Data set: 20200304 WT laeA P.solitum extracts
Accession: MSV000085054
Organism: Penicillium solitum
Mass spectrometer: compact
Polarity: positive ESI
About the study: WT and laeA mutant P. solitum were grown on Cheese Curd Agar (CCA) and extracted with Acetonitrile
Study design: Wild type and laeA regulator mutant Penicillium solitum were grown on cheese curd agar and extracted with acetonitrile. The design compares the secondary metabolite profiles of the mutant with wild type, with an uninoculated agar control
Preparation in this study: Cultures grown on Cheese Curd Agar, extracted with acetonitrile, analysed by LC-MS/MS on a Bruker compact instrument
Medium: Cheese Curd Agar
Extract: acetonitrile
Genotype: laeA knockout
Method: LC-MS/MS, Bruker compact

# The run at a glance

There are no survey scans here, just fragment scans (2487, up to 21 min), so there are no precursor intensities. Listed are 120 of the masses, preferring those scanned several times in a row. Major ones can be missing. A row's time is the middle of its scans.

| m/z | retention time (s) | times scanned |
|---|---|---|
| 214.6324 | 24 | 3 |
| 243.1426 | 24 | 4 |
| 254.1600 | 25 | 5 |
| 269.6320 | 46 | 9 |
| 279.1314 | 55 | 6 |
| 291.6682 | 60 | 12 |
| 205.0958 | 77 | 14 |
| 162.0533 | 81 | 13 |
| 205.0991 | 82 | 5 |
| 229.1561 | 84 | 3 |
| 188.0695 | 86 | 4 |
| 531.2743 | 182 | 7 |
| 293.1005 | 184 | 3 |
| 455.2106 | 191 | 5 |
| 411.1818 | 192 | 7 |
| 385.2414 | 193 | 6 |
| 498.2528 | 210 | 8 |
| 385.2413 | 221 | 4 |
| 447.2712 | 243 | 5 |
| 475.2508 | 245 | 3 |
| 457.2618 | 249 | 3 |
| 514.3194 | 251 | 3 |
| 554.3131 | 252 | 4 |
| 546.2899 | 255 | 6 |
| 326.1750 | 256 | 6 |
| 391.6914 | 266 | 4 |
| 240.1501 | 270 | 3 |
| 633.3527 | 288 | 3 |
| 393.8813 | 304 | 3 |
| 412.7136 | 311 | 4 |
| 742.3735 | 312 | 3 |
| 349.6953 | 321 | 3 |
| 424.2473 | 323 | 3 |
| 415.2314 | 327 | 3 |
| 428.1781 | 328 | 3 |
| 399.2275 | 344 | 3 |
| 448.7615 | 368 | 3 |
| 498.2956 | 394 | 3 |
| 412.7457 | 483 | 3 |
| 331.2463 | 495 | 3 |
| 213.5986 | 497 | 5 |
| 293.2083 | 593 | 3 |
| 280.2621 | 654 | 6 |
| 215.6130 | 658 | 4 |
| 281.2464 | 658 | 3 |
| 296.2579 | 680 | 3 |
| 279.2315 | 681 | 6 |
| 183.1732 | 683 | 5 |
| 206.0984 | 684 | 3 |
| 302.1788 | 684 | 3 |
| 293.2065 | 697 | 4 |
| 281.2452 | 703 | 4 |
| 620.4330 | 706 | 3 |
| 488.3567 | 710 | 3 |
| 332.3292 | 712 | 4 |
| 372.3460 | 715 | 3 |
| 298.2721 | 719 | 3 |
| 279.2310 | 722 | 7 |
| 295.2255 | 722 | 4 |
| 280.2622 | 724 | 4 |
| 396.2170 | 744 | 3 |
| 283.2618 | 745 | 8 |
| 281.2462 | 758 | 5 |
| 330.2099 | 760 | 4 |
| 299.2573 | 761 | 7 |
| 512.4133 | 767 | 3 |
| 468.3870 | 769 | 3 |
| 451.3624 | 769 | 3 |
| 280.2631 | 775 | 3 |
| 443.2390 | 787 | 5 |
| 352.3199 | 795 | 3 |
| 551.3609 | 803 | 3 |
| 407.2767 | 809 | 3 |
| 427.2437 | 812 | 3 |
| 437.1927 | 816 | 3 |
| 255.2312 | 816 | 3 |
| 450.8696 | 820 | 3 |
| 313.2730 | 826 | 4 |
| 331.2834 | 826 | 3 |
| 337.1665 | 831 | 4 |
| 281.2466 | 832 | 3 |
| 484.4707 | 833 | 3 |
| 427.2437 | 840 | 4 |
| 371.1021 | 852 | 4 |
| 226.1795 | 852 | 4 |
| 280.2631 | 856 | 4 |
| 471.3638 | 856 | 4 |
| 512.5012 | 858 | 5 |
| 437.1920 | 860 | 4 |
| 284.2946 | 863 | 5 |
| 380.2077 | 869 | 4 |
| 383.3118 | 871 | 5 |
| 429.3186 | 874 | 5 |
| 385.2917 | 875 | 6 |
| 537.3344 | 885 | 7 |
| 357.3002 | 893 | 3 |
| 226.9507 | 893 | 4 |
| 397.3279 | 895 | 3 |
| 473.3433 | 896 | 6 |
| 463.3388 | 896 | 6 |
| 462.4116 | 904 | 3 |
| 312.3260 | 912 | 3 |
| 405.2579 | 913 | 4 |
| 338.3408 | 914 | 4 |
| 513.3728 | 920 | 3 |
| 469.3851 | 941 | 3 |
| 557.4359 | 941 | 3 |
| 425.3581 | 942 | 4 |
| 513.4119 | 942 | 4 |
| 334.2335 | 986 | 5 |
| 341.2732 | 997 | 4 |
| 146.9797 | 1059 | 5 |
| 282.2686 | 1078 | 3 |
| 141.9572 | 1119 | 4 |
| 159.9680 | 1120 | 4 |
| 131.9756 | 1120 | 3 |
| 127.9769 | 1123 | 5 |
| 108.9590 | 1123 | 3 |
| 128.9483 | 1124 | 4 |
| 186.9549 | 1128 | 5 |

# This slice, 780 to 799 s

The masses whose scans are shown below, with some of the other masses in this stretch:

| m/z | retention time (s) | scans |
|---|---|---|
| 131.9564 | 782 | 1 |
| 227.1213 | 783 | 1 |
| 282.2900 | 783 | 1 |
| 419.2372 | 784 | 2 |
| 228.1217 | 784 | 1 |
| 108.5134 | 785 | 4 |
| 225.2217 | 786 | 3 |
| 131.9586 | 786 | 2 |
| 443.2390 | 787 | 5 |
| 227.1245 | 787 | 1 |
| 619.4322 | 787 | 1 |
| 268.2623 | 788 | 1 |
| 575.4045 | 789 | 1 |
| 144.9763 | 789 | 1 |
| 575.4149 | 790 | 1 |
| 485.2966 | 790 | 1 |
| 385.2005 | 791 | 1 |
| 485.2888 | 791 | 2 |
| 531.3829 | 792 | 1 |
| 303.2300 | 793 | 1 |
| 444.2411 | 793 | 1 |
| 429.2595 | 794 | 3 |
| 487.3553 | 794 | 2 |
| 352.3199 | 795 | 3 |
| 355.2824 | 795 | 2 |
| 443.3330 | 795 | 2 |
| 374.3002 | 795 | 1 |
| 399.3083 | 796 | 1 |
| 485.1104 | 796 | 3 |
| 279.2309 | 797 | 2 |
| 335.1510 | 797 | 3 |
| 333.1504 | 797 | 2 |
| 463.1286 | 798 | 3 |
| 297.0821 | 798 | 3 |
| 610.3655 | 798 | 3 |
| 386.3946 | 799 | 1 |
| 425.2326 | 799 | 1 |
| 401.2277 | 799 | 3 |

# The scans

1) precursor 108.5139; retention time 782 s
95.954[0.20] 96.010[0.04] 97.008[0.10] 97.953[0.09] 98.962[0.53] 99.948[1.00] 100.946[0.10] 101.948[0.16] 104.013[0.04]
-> Likely inorganic or metal-containing ion. (p = 0.80)

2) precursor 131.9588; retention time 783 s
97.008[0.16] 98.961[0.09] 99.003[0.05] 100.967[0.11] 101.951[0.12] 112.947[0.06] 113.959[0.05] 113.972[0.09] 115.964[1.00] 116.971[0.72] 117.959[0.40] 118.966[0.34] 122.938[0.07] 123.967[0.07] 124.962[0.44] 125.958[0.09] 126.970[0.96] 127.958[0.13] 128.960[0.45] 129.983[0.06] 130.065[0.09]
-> Likely inorganic or metal-containing ion. (p = 0.80)

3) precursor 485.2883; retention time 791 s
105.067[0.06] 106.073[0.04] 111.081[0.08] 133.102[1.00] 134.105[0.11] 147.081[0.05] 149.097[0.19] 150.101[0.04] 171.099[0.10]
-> Likely CCCc1ccc(C2OC(C(O)CO)C3OC(c4ccc(CCC)cc4)OC(CCC)C3O2)cc1 (C29H40O6, [M+H]+). (p = 0.71). Class: Benzene and substituted derivatives.
Chance of each structure for C29H40O6 [M+H]+:
  71% CCCc1ccc(C2OC(C(O)CO)C3OC(c4ccc(CCC)cc4)OC(CCC)C3O2)cc1
  29% not listed

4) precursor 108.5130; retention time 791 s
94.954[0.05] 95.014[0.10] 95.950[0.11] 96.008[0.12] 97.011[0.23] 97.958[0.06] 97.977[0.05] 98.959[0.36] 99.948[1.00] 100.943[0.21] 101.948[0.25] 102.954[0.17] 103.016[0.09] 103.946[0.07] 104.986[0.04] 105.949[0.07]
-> Likely inorganic or metal-containing ion. (p = 0.80)

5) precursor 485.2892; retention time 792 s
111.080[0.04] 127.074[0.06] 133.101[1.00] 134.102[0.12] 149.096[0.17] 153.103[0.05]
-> Tentatively CCCc1ccc(C2OC(C(O)CO)C3OC(c4ccc(CCC)cc4)OC(CCC)C3O2)cc1 (C29H40O6, [M+H]+). (p = 0.70).
Chance of each structure for C29H40O6 [M+H]+:
  70% CCCc1ccc(C2OC(C(O)CO)C3OC(c4ccc(CCC)cc4)OC(CCC)C3O2)cc1
  30% not listed

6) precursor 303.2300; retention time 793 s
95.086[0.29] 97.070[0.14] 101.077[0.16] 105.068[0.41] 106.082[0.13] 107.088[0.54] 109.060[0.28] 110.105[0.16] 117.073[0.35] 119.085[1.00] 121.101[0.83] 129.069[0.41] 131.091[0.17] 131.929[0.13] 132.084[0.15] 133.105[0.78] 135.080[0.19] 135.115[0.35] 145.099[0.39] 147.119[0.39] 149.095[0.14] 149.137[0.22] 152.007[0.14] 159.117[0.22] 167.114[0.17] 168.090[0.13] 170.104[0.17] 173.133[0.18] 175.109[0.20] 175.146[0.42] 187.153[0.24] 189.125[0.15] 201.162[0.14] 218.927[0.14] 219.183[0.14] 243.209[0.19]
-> The ion is C20H31O2+. Some main peaks are unassigned, so the spectrum may be mixed.

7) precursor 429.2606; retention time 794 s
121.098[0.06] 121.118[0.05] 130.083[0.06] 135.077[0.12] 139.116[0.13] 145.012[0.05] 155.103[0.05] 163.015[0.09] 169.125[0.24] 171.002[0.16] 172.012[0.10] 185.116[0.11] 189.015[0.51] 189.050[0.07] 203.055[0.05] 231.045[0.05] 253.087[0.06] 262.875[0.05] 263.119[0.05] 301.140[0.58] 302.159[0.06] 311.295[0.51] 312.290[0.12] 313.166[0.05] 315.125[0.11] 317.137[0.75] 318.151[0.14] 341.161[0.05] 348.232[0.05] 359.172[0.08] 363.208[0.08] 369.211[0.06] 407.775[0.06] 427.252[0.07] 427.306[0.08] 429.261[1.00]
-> Ion formula probably C24H38NaO5+. (p = 0.60)

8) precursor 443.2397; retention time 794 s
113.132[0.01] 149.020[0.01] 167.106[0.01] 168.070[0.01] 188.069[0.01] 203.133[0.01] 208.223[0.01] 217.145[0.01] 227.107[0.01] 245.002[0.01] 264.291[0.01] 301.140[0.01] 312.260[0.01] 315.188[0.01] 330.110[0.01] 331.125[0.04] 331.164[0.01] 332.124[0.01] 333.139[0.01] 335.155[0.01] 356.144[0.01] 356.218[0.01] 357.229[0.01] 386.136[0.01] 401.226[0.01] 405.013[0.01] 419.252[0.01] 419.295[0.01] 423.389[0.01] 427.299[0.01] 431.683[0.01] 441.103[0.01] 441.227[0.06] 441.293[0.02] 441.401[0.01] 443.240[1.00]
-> Ion formula probably C24H36NaO6+.

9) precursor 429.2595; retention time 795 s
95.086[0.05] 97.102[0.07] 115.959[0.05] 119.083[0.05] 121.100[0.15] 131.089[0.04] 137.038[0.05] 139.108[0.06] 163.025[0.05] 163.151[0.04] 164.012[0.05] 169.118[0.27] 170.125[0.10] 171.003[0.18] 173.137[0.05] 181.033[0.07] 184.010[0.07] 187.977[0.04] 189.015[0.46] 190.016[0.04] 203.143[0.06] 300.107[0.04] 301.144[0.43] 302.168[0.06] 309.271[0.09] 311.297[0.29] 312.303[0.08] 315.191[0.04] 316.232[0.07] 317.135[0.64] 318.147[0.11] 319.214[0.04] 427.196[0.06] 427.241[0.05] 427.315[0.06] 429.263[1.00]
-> Ion formula probably C24H38NaO5+. (p = 0.82)

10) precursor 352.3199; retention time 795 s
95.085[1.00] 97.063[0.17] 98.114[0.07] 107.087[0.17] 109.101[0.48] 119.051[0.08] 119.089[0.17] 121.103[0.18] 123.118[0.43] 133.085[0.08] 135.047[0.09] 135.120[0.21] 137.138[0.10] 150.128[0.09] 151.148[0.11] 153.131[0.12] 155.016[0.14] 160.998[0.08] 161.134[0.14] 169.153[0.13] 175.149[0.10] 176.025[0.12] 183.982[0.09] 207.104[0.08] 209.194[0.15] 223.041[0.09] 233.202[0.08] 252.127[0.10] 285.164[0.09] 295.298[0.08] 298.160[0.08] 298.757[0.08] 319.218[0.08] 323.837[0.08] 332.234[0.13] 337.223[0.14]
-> Ion formula probably C22H42NO2+. (p = 0.84)

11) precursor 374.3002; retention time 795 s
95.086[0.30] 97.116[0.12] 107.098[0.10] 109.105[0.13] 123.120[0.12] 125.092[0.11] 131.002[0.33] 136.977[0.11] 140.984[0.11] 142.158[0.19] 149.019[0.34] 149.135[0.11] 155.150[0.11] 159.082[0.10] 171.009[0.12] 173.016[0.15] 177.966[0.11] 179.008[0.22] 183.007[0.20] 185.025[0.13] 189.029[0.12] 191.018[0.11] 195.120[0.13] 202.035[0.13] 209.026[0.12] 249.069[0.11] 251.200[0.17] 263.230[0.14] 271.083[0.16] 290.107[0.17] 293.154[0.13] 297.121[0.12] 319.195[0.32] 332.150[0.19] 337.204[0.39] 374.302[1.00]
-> Ion formula probably C22H41NNaO2+. Another ion of the same compound would help confirm this. Some main peaks are unassigned, so the spectrum may be mixed.

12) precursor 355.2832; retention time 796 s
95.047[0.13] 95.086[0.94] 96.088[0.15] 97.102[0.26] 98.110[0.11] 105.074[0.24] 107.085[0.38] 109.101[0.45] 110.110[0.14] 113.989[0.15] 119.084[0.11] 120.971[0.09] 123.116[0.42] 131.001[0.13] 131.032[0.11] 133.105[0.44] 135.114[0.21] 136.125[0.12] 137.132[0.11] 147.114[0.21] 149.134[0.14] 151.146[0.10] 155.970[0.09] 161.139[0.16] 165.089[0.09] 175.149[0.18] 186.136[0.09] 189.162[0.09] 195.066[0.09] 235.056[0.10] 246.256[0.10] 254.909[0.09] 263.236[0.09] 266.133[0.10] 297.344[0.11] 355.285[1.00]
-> The ion is C21H39O4+. (p = 0.97)

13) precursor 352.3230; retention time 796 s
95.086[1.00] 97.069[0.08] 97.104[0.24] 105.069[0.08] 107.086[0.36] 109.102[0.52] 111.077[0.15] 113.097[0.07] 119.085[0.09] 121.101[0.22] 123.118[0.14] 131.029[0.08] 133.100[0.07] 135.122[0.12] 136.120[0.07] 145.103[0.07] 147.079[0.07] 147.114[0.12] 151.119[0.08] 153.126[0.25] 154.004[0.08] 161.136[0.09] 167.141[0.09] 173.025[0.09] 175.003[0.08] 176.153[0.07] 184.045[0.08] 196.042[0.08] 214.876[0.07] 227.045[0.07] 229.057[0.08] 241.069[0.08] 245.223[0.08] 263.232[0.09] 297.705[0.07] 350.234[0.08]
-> Ion formula probably C22H42NO2+. (p = 0.81)

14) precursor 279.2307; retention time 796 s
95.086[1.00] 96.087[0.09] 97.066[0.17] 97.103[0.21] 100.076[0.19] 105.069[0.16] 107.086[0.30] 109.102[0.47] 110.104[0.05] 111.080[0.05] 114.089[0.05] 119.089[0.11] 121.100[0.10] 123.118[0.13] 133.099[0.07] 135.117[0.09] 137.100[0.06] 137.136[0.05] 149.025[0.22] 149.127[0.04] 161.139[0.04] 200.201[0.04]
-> Ion formula probably C18H31O2+. (p = 0.84)

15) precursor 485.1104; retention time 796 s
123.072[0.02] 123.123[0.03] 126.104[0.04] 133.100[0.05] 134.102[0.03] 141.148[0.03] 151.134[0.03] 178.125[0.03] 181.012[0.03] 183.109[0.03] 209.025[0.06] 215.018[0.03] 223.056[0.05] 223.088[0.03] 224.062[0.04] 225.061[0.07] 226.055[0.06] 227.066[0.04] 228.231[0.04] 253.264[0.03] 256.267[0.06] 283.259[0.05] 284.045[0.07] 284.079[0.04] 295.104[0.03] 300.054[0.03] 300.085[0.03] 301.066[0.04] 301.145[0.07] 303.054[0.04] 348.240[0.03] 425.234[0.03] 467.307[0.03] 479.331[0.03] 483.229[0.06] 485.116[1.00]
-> The ion is C23H21F3N2NaO3S+. Another ion of the same compound would help confirm this. (p = 0.90)

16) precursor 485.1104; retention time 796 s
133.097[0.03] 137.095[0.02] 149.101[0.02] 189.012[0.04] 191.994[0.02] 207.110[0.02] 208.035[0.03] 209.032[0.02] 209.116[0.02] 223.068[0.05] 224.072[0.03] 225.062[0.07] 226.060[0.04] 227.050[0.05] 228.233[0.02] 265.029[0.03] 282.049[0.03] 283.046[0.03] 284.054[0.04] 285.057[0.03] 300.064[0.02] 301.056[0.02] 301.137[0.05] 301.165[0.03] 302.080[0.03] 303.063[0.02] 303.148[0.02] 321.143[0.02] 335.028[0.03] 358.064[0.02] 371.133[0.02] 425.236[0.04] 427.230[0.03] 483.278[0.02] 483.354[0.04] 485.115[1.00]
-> The ion is C23H21F3N2NaO3S+. Another ion of the same compound would help confirm this. (p = 0.90)

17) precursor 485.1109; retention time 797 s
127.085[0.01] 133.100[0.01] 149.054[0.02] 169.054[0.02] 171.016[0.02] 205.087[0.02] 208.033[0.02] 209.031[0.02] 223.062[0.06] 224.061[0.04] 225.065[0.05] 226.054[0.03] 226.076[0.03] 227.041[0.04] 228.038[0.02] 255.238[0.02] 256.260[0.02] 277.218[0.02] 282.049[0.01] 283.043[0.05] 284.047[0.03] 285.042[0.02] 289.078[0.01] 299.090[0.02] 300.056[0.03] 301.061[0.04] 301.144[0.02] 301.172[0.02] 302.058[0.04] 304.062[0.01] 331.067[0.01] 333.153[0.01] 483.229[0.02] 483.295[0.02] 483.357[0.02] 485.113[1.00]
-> Ion formula probably C23H21F3N2NaO3S+. Another ion of the same compound would help confirm this. (p = 0.90)

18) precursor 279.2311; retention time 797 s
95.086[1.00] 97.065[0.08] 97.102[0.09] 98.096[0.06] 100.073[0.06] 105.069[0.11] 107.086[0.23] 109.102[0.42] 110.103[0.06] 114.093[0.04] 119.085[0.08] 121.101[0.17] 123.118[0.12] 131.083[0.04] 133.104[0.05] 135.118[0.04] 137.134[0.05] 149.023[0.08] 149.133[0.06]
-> The ion is C18H31O2+. (p = 1.00)

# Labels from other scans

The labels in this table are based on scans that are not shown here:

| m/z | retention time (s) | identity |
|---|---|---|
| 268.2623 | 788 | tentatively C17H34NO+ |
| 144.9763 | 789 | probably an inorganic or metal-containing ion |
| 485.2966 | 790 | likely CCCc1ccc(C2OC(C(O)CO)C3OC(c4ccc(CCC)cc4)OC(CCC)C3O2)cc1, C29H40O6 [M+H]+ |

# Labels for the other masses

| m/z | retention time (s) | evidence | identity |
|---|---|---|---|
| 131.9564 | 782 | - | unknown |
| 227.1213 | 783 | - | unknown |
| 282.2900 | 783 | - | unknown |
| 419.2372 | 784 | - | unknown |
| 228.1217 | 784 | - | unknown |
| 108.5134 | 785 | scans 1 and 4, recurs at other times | probably an inorganic or metal-containing ion (perhaps background, or a peak's tail) |
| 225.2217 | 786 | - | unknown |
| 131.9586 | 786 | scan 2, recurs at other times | probably an inorganic or metal-containing ion (perhaps background, or a peak's tail) |
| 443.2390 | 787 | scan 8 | tentatively C24H36NaO6+ |
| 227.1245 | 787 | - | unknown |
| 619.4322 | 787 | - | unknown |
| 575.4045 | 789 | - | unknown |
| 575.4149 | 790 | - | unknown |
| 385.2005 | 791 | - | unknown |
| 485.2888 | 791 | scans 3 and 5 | likely CCCc1ccc(C2OC(C(O)CO)C3OC(c4ccc(CCC)cc4)OC(CCC)C3O2)cc1, C29H40O6 [M+H]+ |
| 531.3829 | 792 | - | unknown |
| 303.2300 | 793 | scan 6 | probably C20H31O2+ (the spectrum may be mixed) |
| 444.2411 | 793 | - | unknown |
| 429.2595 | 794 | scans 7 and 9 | tentatively C24H38NaO5+ |
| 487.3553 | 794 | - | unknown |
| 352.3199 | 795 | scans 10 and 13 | tentatively C22H42NO2+ |
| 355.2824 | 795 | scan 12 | C21H39O4+ |
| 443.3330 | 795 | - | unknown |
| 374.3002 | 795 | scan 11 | tentatively C22H41NNaO2+ (the spectrum may be mixed) |
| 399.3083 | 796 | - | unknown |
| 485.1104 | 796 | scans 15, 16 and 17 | probably C23H21F3N2NaO3S+ |
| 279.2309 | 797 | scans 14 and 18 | tentatively C18H31O2+ |
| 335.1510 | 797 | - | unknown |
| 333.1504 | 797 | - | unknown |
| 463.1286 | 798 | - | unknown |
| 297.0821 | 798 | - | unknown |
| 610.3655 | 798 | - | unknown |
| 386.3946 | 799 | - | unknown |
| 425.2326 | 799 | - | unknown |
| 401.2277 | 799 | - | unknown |